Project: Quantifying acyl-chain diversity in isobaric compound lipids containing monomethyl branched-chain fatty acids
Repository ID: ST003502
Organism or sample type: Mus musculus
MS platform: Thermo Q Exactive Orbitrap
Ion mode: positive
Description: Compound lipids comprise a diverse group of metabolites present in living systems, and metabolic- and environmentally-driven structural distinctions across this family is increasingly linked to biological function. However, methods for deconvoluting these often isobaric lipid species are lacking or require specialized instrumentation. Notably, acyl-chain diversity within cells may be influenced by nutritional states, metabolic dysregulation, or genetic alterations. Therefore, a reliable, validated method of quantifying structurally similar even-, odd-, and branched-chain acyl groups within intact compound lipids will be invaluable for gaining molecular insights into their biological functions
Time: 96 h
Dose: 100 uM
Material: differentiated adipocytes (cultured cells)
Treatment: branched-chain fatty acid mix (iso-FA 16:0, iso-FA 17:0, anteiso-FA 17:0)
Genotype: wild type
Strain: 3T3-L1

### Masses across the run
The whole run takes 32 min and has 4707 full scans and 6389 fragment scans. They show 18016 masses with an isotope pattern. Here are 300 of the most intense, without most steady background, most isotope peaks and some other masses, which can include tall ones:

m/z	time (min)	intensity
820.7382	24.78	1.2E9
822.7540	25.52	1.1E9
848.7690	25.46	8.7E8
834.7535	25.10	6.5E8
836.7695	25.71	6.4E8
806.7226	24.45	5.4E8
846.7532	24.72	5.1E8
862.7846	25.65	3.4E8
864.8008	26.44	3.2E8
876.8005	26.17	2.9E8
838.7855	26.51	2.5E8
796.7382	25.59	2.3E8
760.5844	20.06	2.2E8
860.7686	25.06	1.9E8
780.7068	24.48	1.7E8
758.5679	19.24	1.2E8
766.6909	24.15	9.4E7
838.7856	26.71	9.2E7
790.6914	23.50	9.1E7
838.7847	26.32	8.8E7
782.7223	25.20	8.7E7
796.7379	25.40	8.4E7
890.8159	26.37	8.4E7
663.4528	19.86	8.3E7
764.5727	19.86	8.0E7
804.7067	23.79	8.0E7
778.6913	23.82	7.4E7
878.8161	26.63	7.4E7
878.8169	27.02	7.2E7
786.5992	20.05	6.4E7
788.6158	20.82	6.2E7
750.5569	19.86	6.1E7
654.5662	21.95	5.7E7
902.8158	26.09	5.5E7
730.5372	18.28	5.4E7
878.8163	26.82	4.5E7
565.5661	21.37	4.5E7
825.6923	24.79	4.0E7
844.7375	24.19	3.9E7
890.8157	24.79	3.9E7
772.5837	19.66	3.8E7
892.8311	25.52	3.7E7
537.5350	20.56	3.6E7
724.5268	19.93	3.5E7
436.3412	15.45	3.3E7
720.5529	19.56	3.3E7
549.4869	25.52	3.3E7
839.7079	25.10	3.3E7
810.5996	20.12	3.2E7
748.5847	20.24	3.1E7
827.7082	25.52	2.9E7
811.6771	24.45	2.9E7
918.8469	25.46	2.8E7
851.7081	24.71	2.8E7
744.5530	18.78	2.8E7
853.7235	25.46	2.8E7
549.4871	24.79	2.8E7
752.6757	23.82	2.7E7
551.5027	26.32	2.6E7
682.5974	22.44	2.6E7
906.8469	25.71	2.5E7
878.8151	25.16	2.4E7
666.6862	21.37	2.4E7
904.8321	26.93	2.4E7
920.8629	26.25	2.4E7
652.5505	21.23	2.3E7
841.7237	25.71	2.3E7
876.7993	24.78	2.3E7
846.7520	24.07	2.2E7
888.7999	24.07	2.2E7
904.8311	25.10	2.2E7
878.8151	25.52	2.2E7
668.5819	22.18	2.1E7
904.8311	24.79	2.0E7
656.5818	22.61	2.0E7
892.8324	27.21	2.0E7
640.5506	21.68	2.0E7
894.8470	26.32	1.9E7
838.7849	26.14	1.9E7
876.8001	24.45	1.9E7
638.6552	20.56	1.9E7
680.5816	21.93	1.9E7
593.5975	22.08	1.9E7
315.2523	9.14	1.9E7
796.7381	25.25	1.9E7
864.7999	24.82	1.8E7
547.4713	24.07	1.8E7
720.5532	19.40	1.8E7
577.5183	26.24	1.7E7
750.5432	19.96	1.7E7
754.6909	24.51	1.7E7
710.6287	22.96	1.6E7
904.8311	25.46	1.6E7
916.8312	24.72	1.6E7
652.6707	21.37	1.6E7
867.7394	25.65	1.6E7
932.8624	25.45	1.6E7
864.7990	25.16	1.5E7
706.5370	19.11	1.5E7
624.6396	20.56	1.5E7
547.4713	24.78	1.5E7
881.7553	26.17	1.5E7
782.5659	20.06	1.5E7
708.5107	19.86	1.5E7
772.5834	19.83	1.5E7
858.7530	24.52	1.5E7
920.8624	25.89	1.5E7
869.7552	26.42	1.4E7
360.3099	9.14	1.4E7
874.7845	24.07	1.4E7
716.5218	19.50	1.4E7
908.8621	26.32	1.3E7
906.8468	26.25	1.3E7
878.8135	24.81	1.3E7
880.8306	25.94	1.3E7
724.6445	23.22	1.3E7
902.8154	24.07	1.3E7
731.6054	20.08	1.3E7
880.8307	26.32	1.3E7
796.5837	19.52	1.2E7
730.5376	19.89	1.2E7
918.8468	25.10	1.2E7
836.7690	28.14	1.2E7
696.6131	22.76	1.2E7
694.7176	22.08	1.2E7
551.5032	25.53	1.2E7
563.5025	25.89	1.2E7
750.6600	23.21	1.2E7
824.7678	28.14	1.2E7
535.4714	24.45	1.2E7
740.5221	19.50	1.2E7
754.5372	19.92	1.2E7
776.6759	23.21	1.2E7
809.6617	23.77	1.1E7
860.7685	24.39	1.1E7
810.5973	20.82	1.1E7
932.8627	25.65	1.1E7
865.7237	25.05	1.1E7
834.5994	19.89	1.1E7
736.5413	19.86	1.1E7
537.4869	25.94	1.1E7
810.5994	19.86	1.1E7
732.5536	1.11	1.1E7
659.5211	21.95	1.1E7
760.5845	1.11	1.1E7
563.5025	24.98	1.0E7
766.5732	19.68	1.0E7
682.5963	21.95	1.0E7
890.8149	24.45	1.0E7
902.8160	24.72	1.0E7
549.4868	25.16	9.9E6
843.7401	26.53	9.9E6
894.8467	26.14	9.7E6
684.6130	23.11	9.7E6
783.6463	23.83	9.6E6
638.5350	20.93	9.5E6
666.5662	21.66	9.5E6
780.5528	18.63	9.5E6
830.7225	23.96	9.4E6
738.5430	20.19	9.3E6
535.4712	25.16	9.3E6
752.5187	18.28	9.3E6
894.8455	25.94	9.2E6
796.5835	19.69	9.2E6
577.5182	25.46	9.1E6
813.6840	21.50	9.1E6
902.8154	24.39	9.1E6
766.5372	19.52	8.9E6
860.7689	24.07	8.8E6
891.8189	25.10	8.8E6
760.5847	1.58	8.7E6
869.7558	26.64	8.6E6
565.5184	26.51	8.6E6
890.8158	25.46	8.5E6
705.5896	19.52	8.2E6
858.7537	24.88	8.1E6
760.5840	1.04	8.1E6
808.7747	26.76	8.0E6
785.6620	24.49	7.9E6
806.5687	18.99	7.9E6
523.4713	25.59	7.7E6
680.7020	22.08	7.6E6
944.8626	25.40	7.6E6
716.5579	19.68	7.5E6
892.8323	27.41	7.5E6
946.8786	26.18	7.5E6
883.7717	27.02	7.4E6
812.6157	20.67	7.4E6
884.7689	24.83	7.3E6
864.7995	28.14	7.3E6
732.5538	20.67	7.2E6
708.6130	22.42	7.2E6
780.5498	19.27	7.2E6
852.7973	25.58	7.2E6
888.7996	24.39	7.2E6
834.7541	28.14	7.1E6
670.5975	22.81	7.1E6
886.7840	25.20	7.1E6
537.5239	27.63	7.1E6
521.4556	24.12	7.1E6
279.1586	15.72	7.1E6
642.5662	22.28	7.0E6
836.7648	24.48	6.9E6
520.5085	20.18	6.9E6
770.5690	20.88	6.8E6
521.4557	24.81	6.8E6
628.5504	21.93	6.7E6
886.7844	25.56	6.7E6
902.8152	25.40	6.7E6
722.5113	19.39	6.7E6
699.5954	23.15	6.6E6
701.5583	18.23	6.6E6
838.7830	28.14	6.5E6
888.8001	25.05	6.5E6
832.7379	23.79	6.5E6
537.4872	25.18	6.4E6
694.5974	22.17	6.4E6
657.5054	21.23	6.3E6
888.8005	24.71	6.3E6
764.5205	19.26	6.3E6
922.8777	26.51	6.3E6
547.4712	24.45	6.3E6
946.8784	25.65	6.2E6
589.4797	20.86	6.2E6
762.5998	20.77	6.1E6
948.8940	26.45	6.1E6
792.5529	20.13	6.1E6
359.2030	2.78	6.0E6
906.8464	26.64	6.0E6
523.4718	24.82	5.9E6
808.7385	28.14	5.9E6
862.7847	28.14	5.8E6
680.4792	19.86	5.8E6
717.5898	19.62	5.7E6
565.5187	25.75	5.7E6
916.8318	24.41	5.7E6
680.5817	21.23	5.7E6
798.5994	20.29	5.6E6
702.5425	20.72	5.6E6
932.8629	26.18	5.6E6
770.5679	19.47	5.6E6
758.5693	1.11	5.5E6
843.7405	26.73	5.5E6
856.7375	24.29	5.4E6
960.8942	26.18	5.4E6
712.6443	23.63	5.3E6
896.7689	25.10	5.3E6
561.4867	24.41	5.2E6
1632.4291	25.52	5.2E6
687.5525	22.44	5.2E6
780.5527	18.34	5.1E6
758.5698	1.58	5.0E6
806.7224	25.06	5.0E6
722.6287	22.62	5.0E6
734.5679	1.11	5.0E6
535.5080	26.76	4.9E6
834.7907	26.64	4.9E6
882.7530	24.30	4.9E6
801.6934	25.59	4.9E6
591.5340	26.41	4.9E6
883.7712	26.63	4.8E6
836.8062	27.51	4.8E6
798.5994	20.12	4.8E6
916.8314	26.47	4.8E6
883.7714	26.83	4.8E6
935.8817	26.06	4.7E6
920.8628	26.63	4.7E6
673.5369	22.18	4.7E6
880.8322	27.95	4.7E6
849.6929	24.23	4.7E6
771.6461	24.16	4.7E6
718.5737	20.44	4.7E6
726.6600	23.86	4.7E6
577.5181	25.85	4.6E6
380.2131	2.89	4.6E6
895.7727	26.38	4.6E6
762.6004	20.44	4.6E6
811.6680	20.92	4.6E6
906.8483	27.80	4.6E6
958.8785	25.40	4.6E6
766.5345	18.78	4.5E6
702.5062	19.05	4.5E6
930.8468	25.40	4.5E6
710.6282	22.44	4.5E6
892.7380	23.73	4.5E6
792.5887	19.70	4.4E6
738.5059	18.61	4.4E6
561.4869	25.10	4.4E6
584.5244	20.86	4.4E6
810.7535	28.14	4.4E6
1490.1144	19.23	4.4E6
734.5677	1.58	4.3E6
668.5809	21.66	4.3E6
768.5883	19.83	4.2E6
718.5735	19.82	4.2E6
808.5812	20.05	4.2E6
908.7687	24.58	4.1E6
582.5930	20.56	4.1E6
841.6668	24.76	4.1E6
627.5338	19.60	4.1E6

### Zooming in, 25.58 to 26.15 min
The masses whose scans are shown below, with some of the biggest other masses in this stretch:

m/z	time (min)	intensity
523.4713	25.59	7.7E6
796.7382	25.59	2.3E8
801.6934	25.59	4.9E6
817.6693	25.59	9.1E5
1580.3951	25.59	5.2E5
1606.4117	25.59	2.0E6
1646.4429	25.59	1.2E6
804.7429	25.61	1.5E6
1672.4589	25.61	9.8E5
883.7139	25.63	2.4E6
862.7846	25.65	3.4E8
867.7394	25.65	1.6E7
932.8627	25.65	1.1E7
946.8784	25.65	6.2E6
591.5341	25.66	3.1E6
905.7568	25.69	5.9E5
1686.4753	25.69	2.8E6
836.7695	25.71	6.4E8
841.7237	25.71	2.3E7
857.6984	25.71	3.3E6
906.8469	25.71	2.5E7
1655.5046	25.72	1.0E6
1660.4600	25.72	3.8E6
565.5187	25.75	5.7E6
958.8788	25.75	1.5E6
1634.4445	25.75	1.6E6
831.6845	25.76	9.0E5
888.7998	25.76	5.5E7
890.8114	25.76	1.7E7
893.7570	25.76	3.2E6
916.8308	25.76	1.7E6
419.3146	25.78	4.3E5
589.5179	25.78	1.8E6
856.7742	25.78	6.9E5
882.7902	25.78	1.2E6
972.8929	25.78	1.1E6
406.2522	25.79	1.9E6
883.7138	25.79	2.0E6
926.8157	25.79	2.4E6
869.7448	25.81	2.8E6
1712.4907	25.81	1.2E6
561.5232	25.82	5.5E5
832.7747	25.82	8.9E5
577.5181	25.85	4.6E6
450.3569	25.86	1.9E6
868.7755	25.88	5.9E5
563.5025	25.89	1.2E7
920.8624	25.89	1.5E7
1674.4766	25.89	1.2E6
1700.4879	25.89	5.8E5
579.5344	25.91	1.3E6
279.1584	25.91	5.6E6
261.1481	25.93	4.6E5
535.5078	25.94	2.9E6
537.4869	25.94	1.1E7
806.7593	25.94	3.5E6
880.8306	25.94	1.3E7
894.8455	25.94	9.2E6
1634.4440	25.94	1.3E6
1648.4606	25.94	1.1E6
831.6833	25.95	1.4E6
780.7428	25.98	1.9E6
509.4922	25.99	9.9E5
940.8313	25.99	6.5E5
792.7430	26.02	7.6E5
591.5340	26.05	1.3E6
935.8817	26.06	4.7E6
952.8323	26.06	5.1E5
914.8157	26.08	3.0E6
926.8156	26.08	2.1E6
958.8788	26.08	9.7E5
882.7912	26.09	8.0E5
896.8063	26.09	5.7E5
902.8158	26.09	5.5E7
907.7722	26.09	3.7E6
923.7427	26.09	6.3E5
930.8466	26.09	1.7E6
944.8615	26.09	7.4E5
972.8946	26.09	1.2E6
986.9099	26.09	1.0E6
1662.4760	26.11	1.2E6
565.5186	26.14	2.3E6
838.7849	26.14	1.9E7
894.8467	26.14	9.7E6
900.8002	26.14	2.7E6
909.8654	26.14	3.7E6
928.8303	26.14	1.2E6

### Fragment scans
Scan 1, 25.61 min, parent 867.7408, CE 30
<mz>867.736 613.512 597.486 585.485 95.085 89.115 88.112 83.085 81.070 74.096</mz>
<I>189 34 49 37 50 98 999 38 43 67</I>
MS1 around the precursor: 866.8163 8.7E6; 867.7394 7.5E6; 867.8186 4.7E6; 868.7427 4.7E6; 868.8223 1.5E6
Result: Composition C54H100NaO6+; not identified further. This ion alone may not settle the call. Some main peaks are unassigned, so the spectrum may be mixed.

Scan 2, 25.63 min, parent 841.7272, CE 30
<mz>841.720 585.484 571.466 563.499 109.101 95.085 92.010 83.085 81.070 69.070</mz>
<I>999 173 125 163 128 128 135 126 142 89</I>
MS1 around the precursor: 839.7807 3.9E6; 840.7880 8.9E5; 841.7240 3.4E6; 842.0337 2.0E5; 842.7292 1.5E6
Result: Best ion formula, uncertain: C52H98NaO6+.
Peaks: 841.720: C52H98NaO6+ precursor | 585.484: C36H66NaO4+ | 563.499: C34H68NaO4+ | 109.101: C8H13+ | 95.085: C7H11+ | 83.085: C6H11+ | 81.070: C6H9+ | 69.070: C5H9+

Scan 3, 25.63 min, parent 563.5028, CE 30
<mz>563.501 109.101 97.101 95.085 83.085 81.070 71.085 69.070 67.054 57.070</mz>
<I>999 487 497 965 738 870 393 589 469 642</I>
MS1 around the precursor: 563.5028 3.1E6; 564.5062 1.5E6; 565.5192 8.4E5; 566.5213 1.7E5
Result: Composition C36H67O4+; not identified further.
Peaks: 563.501: C36H67O4+ precursor | 109.101: C8H13+ | 97.101: C7H13+ | 95.085: C7H11+ | 83.085: C6H11+ | 81.070: C6H9+ | 71.085: C5H11+ | 69.070: C5H9+ | 67.054: C5H7+ | 57.070: C4H9+

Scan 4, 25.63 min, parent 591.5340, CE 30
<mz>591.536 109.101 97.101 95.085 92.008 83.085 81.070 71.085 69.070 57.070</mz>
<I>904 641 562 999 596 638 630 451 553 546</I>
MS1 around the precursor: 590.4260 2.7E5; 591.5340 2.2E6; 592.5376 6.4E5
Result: Composition C38H71O4+; not identified further.
Peaks: 591.536: C38H71O4+ precursor | 109.101: C8H13+ | 97.101: C7H13+ | 95.085: C7H11+ | 83.085: C6H11+ | 81.070: C6H9+ | 71.085: C5H11+ | 69.070: C5H9+ | 57.070: C4H9+

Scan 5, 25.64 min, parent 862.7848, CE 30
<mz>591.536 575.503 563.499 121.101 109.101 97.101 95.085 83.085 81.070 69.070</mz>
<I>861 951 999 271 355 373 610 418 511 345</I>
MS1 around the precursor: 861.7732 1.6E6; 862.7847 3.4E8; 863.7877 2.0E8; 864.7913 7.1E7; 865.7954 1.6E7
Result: Appears at about the same time as scan 1, and the two masses fit one molecule, C54H100O6, as [M+Na]+ there and [M+NH4]+ here. Level 3: TG 51:2 | C54H100O6 | [M+NH4]+.
Peaks: 575.503: C37H67O4+ | 121.101: C9H13+ | 109.101: C8H13+ | 97.101: C7H13+ | 95.085: C7H11+ | 83.085: C6H11+ | 81.070: C6H9+ | 69.070: C5H9+

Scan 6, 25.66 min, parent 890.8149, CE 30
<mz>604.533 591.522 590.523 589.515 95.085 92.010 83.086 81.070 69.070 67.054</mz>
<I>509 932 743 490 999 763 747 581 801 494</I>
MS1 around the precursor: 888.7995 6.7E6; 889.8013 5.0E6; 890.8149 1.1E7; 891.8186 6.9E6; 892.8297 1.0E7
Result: Best ion formula, uncertain: C56H108NO6+.
Peaks: 591.522: C37H69NO4+• | 95.085: C7H11+ | 83.086: C6H11+ | 81.070: C6H9+ | 69.070: C5H9+ | 67.054: C5H7+

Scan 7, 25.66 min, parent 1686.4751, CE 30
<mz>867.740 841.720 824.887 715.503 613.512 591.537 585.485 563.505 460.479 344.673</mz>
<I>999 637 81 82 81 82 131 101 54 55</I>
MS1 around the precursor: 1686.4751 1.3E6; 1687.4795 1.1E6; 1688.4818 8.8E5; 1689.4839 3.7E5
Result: Best ion formula, uncertain: C108H197O12+. This ion alone may not settle the call. Some main peaks are unassigned, so the spectrum may be mixed.

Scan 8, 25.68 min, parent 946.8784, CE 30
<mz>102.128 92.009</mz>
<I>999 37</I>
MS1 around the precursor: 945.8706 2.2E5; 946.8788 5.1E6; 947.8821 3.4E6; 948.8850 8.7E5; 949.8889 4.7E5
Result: Best ion formula, uncertain: C60H116NO6+.

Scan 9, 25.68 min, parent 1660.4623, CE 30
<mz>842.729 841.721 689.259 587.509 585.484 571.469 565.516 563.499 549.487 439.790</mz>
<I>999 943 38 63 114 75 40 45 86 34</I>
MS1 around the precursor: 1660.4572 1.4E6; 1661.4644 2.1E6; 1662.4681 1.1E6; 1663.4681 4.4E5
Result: Appears at about the same time as scan 2, and together they fit one molecule, C52H98O6, as [M+Na]+ there and [2M+Na]+ here. So this ion is probably C104H196NaO12+.

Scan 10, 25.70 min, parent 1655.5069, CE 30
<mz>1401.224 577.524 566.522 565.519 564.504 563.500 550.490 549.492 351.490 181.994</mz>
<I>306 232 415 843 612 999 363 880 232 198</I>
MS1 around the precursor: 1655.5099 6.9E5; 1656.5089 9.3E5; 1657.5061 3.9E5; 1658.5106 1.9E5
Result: Comes out with scan 2, and the two masses fit one molecule, C52H98O6, as [M+Na]+ there and [2M+NH4]+ here. So this ion is probably C104H200NO12+.

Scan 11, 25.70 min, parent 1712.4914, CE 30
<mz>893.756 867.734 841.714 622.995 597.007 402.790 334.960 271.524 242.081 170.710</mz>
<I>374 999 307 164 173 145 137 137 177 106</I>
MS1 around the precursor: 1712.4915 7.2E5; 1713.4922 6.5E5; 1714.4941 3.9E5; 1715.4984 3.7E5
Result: Composition C108H200NaO12+; not identified further. This ion alone may not settle the call. Some main peaks are unassigned, so the spectrum may be mixed.

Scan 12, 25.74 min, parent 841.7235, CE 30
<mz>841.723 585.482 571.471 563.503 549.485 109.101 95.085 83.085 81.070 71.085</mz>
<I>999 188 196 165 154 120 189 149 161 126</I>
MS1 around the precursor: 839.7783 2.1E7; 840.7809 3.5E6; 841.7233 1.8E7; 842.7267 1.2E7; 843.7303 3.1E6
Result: Composition C52H98NaO6+; not identified further. Likely class: Glycerolipids.
Peaks: 841.723: C52H98NaO6+ precursor | 563.503: C36H67O4+ | 109.101: C8H13+ | 95.085: C7H11+ | 83.085: C6H11+ | 81.070: C6H9+ | 71.085: C5H11+

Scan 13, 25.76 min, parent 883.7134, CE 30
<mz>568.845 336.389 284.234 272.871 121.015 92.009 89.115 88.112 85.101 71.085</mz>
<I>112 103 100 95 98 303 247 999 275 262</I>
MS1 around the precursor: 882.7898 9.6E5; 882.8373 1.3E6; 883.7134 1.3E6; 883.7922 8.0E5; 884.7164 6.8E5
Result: Composition C54H100KO6+; not identified further. This ion alone may not settle the call. Some main peaks are unassigned, so the spectrum may be mixed.

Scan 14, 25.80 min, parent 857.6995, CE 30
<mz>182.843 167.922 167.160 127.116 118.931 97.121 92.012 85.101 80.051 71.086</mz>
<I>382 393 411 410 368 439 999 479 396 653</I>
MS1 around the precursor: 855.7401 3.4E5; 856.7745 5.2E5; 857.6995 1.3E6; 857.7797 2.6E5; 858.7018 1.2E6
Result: Appears at about the same time as scan 2, and the two masses fit one molecule, C52H98O6, as [M+Na]+ there and [M+K]+ here. So this ion is probably C52H98KO6+.

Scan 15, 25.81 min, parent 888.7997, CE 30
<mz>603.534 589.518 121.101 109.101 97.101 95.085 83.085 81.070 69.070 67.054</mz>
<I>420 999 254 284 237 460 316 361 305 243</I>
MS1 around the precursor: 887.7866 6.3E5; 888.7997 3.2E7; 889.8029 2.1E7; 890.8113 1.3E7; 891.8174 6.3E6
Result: [M+NH4]+ of TG 53:3, C56H102O6 (rule-based lipid annotation). Sum composition; the individual chains are not resolved.
Peaks: 603.534: C39H71O4+ | 589.518: C38H69O4+ | 121.101: C9H13+ | 109.101: C8H13+ | 97.101: C7H13+ | 95.085: C7H11+ | 83.085: C6H11+ | 81.070: C6H9+ | 69.070: C5H9+ | 67.054: C5H7+

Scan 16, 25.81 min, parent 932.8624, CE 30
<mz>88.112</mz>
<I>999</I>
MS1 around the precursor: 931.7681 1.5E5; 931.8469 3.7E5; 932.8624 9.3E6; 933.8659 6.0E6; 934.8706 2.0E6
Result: Best ion formula, uncertain: C59H114NO6+.

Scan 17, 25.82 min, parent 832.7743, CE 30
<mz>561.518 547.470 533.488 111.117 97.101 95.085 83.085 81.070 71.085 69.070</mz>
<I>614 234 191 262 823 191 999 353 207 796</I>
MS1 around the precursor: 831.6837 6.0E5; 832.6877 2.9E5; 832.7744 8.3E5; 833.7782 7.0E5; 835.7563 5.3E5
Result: Likely formula C53H98O5 ([M+NH4]+, ion C53H102NO5+).
Peaks: 547.470: C35H63O4+ | 111.117: C8H15+ | 97.101: C7H13+ | 95.085: C7H11+ | 83.085: C6H11+ | 81.070: C6H9+ | 71.085: C5H11+ | 69.070: C5H9+

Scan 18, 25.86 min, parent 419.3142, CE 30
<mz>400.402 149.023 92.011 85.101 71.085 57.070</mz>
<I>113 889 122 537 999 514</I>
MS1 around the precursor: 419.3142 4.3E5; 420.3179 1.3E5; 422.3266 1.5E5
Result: Likely formula C26H42O4 ([M+H]+, ion C26H43O4+). Likely class: Benzene and substituted derivatives.
Peaks: 149.023: C8H5O3+ | 85.101: C6H13+ | 71.085: C5H11+ | 57.070: C4H9+

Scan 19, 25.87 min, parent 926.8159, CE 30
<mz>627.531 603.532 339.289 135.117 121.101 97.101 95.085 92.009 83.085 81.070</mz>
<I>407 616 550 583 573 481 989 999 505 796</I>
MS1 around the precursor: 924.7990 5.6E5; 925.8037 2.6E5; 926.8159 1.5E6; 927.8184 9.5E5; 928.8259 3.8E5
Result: Best ion formula, uncertain: C59H108NO6+.
Peaks: 627.531: C41H71O4+ | 603.532: C39H71O4+ | 339.289: C21H39O3+ | 135.117: C10H15+ | 121.101: C9H13+ | 97.101: C7H13+ | 95.085: C7H11+ | 83.085: C6H11+ | 81.070: C6H9+

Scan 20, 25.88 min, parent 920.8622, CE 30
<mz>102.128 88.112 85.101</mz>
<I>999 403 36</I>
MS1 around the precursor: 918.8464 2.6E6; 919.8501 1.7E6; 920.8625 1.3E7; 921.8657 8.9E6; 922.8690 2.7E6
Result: Best ion formula, uncertain: C58H114NO6+.

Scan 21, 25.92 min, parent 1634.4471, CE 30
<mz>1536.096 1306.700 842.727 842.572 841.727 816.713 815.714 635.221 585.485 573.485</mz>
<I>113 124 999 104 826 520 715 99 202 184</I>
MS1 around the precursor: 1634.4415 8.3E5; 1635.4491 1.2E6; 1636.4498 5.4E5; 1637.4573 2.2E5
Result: Best ion formula, uncertain: C104H193O12+. This ion alone may not settle the call. Some main peaks are unassigned, so the spectrum may be mixed.

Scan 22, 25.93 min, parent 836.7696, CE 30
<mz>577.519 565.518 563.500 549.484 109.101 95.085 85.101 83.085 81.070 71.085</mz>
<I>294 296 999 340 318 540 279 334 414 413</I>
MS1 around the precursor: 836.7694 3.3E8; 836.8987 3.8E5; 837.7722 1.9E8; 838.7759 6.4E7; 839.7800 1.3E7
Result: This mass peaks at the same time as that of scan 2, and together they fit one molecule, C52H98O6, as [M+Na]+ there and [M+NH4]+ here. triacylglycerol; TG 49:1; C52H98O6; [M+NH4]+.
Peaks: 577.519: C37H69O4+ | 565.518: C36H69O4+ | 109.101: C8H13+ | 95.085: C7H11+ | 85.101: C6H13+ | 83.085: C6H11+ | 81.070: C6H9+ | 71.085: C5H11+

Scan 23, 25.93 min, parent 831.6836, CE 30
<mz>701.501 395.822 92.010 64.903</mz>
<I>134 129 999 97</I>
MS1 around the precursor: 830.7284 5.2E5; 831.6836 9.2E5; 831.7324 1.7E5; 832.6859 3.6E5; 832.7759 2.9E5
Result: Best ion formula, uncertain: C50H96KO6+.

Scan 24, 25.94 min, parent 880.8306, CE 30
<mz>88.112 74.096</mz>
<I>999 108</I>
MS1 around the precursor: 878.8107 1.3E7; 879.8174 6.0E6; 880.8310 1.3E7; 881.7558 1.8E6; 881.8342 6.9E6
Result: Best ion formula, uncertain: C55H110NO6+.

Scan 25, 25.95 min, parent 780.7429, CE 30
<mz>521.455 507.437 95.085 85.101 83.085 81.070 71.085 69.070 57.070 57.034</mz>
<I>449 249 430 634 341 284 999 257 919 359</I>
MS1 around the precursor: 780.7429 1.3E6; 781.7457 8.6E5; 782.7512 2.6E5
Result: Likely formula C49H94O5 ([M+NH4]+, ion C49H98NO5+).
Peaks: 95.085: C7H11+ | 85.101: C6H13+ | 83.085: C6H11+ | 81.070: C6H9+ | 71.085: C5H11+ | 69.070: C5H9+ | 57.070: C4H9+ | 57.034: C3H5O+

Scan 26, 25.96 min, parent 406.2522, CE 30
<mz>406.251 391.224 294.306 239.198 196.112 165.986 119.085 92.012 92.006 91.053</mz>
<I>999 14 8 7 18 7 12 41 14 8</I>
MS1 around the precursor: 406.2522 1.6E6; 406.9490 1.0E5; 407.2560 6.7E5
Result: Composition C30H32N+; not identified further. A better scan would help confirm this.

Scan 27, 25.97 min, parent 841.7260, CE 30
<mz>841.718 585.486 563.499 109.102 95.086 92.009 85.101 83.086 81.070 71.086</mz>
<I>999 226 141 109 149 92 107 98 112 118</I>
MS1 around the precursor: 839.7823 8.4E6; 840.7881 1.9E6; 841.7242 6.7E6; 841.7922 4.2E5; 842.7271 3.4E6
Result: Comes out with scan 22, and together they fit one molecule, C52H98O6, as [M+NH4]+ there and [M+Na]+ here. Going by this scan only: Small ions: 95.086 C7H11+, 85.101 C6H13+, 83.086 C6H11+, 81.070 C6H9+, 71.086 C5H11+.

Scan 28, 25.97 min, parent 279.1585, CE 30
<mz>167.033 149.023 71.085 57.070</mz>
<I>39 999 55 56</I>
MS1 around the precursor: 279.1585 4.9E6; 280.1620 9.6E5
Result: Tentatively MEHP, CCCCC(CC)COC(=O)c1ccccc1C(=O)O (C16H22O4, [M+H]+).
Peaks: 149.023: C8H5O3+ | 71.085: C5H11+ | 57.070: C4H9+
Structure candidates for C16H22O4 [M+H]+, most likely first: MEHP, CCCCC(CC)COC(=O)c1ccccc1C(=O)O, p=0.67 | Octyl hydrogen phthalate, CCCCCCCCOC(=O)c1ccccc1C(=O)O, p=0.04 | other, p=0.29

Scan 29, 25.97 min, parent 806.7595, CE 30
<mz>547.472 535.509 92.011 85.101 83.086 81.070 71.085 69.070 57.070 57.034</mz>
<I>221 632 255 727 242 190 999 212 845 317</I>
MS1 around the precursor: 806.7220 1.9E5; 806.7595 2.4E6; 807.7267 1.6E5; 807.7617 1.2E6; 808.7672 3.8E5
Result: Likely formula C51H96O5 ([M+NH4]+, ion C51H100NO5+).
Peaks: 535.509: C35H67O3+ | 85.101: C6H13+ | 83.086: C6H11+ | 81.070: C6H9+ | 71.085: C5H11+ | 69.070: C5H9+ | 57.070: C4H9+ | 57.034: C3H5O+

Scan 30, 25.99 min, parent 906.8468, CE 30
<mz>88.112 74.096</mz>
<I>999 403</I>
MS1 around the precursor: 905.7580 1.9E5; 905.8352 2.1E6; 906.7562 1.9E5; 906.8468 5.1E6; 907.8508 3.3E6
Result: Best ion formula, uncertain: C57H112NO6+.

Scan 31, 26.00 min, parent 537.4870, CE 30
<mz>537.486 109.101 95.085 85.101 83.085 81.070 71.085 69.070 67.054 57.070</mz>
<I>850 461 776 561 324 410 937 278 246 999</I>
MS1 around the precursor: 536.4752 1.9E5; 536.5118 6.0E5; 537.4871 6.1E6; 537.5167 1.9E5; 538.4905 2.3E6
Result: Composition C34H65O4+; not identified further.
Peaks: 537.486: C34H65O4+ precursor | 109.101: C8H13+ | 95.085: C7H11+ | 85.101: C6H13+ | 83.085: C6H11+ | 81.070: C6H9+ | 71.085: C5H11+ | 69.070: C5H9+ | 67.054: C5H7+ | 57.070: C4H9+

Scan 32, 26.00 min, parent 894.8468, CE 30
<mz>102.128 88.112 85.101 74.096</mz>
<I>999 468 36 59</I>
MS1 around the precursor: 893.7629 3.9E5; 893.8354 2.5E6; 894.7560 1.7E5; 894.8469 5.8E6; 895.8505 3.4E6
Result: Best ion formula, uncertain: C56H112NO6+.

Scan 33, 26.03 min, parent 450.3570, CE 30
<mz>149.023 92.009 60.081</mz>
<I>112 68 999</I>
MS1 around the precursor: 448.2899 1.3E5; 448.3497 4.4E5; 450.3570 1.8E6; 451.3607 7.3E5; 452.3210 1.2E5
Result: Composition C27H48NO4+; not identified further. A better scan would help confirm this.
Peaks: 149.023: C8H5O3+ | 60.081: C3H10N+

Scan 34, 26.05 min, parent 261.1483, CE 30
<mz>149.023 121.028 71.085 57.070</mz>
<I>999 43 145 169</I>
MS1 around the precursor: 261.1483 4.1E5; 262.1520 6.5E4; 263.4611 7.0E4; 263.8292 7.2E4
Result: Composition C16H21O3+; not identified further.
Peaks: 149.023: C8H5O3+ | 121.028: C7H5O2+ | 71.085: C5H11+ | 57.070: C4H9+

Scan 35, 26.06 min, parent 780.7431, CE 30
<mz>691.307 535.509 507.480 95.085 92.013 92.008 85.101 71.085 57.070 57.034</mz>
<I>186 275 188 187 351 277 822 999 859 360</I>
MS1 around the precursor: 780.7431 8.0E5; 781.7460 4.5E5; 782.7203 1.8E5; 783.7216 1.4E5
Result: Best ion formula, uncertain: C49H98NO5+.
Peaks: 535.509: C35H67O3+ | 95.085: C7H11+ | 85.101: C6H13+ | 71.085: C5H11+ | 57.070: C4H9+ | 57.034: C3H5O+

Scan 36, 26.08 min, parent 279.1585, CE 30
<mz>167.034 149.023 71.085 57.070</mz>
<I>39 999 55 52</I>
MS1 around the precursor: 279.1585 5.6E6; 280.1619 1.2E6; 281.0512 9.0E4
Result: Tentatively MEHP, CCCCC(CC)COC(=O)c1ccccc1C(=O)O (C16H22O4, [M+H]+).
Peaks: 149.023: C8H5O3+ | 71.085: C5H11+ | 57.070: C4H9+
Structure candidates for C16H22O4 [M+H]+, most likely first: MEHP, CCCCC(CC)COC(=O)c1ccccc1C(=O)O, p=0.67 | Octyl hydrogen phthalate, CCCCCCCCOC(=O)c1ccccc1C(=O)O, p=0.04 | other, p=0.29

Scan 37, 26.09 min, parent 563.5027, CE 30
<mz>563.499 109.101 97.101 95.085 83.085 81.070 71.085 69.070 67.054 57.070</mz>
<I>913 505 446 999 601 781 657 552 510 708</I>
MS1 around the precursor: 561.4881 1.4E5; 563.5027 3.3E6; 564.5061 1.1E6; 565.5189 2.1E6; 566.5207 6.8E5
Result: Composition C36H67O4+; not identified further.
Peaks: 563.499: C36H67O4+ precursor | 109.101: C8H13+ | 97.101: C7H13+ | 95.085: C7H11+ | 83.085: C6H11+ | 81.070: C6H9+ | 71.085: C5H11+ | 69.070: C5H9+ | 67.054: C5H7+ | 57.070: C4H9+

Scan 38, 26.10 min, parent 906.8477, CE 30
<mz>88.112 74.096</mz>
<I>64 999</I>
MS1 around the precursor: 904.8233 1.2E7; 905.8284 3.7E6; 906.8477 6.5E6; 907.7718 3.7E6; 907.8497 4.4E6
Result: Best ion formula, uncertain: C57H112NO6+.

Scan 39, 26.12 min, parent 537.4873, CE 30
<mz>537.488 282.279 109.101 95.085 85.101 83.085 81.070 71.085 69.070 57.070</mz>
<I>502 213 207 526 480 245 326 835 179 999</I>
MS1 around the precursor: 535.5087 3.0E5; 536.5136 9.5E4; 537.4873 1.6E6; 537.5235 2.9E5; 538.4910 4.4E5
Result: Best ion formula, uncertain: C34H65O4+.
Peaks: 537.488: C34H65O4+ precursor | 109.101: C8H13+ | 95.085: C7H11+ | 85.101: C6H13+ | 83.085: C6H11+ | 81.070: C6H9+ | 71.085: C5H11+ | 69.070: C5H9+ | 57.070: C4H9+

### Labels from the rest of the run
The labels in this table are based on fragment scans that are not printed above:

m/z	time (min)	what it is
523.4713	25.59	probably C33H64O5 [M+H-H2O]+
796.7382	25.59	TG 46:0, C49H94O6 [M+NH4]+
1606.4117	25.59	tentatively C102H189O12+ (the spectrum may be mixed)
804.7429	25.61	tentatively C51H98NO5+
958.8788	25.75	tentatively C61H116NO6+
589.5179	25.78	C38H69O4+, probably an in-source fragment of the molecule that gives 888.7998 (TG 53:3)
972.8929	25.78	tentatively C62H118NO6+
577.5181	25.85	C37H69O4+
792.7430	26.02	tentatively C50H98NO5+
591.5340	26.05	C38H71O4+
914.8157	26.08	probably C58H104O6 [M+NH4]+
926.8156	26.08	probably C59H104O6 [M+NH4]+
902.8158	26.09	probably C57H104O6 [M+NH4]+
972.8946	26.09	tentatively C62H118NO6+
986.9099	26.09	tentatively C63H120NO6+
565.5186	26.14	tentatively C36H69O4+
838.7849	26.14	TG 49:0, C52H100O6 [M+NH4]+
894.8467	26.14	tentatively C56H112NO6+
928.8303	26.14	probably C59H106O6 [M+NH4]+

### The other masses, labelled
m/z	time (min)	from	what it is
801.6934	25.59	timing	probably [M+Na]+ of the molecule that gives 796.7382 (TG 46:0)
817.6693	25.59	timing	probably [M+K]+ of the molecule that gives 796.7382 (TG 46:0)
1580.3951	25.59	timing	probably [2M+Na]+ of the molecule that gives 796.7382 (TG 46:0)
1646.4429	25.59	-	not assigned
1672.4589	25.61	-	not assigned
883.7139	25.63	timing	probably [M+K]+ of the molecule that gives 862.7846 (TG 51:2)
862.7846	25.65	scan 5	TG 51:2, C54H100O6 [M+NH4]+
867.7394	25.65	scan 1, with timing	probably [M+Na]+ of the molecule that gives 862.7846 (TG 51:2)
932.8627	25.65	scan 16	tentatively C59H114NO6+
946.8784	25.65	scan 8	tentatively C60H116NO6+
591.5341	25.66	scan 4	C38H71O4+
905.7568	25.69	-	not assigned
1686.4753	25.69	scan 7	tentatively C108H197O12+ (the spectrum may be mixed)
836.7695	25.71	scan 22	TG 49:1, C52H98O6 [M+NH4]+
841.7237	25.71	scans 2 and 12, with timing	probably [M+Na]+ of the molecule that gives 836.7695 (TG 49:1)
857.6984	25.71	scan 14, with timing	probably [M+K]+ of the molecule that gives 836.7695 (TG 49:1)
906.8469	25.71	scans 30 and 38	tentatively C57H112NO6+
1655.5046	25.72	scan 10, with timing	probably [2M+NH4]+ of the molecule that gives 836.7695 (TG 49:1)
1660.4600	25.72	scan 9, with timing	probably [2M+Na]+ of the molecule that gives 836.7695 (TG 49:1)
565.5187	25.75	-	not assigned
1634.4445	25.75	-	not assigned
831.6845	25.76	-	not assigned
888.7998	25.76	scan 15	TG 53:3, C56H102O6 [M+NH4]+
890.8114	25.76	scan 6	tentatively C56H108NO6+
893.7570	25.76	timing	probably [M+Na]+ of the molecule that gives 888.7998 (TG 53:3)
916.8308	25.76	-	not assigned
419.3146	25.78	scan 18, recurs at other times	probably C26H42O4 [M+H]+ (perhaps background, or a peak's tail)
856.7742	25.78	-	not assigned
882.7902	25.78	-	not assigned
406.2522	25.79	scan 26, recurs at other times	probably C30H32N+ (perhaps background, or a peak's tail)
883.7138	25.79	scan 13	probably C54H100KO6+ (the spectrum may be mixed)
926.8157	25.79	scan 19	tentatively C59H108NO6+
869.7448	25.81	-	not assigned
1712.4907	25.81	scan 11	probably C108H200NaO12+ (the spectrum may be mixed)
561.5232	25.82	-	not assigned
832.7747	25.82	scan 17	probably C53H98O5 [M+NH4]+
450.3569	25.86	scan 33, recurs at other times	probably C27H48NO4+ (perhaps background, or a peak's tail)
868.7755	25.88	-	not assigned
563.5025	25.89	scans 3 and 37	C36H67O4+
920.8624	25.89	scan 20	tentatively C58H114NO6+
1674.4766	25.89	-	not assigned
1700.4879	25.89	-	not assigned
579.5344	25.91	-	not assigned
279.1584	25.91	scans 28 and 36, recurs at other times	tentatively MEHP, C16H22O4 [M+H]+, usually a lab contaminant (perhaps background, or a peak's tail)
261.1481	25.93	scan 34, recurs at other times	C16H21O3+ (perhaps background, or a peak's tail)
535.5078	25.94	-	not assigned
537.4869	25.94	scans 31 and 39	C34H65O4+
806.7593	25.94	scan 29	probably C51H96O5 [M+NH4]+
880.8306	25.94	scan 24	tentatively C55H110NO6+
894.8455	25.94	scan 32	tentatively C56H112NO6+
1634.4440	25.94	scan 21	tentatively C104H193O12+ (the spectrum may be mixed)
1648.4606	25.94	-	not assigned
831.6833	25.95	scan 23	tentatively C50H96KO6+
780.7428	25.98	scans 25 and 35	probably C49H94O5 [M+NH4]+
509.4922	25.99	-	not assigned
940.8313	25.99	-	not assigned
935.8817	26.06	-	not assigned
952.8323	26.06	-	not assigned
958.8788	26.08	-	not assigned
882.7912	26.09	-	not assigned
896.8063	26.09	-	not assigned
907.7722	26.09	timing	probably [M+Na]+ of the molecule that gives 902.8158 (C57H104O6)
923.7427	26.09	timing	probably [M+K]+ of the molecule that gives 902.8158 (C57H104O6)
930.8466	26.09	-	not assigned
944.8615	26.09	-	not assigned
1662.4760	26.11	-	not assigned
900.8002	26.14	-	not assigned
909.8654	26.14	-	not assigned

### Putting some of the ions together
- At 25.59 min, 4 masses probably come from one molecule, TG 46:0 (C49H94O6): 796.7382 [M+NH4]+, 801.6934 [M+Na]+, 817.6693 [M+K]+ and 1580.3951 [2M+Na]+.
- At 25.65 min, 3 masses probably come from one molecule, TG 51:2 (C54H100O6): 862.7846 [M+NH4]+, 867.7394 [M+Na]+ and 883.7139 [M+K]+.
- At 25.71 min, 5 masses probably come from one molecule, TG 49:1 (C52H98O6): 836.7695 [M+NH4]+, 841.7237 [M+Na]+, 857.6984 [M+K]+, 1660.4600 [2M+Na]+ and 1655.5046 [2M+NH4]+.
- At 25.76 min, 3 masses probably come from one molecule, TG 53:3 (C56H102O6): 888.7998 [M+NH4]+, 893.7570 [M+Na]+ and 589.5179 fragment.
- At 26.09 min, 3 masses probably come from one molecule, C57H104O6: 902.8158 [M+NH4]+, 907.7722 [M+Na]+ and 923.7427 [M+K]+.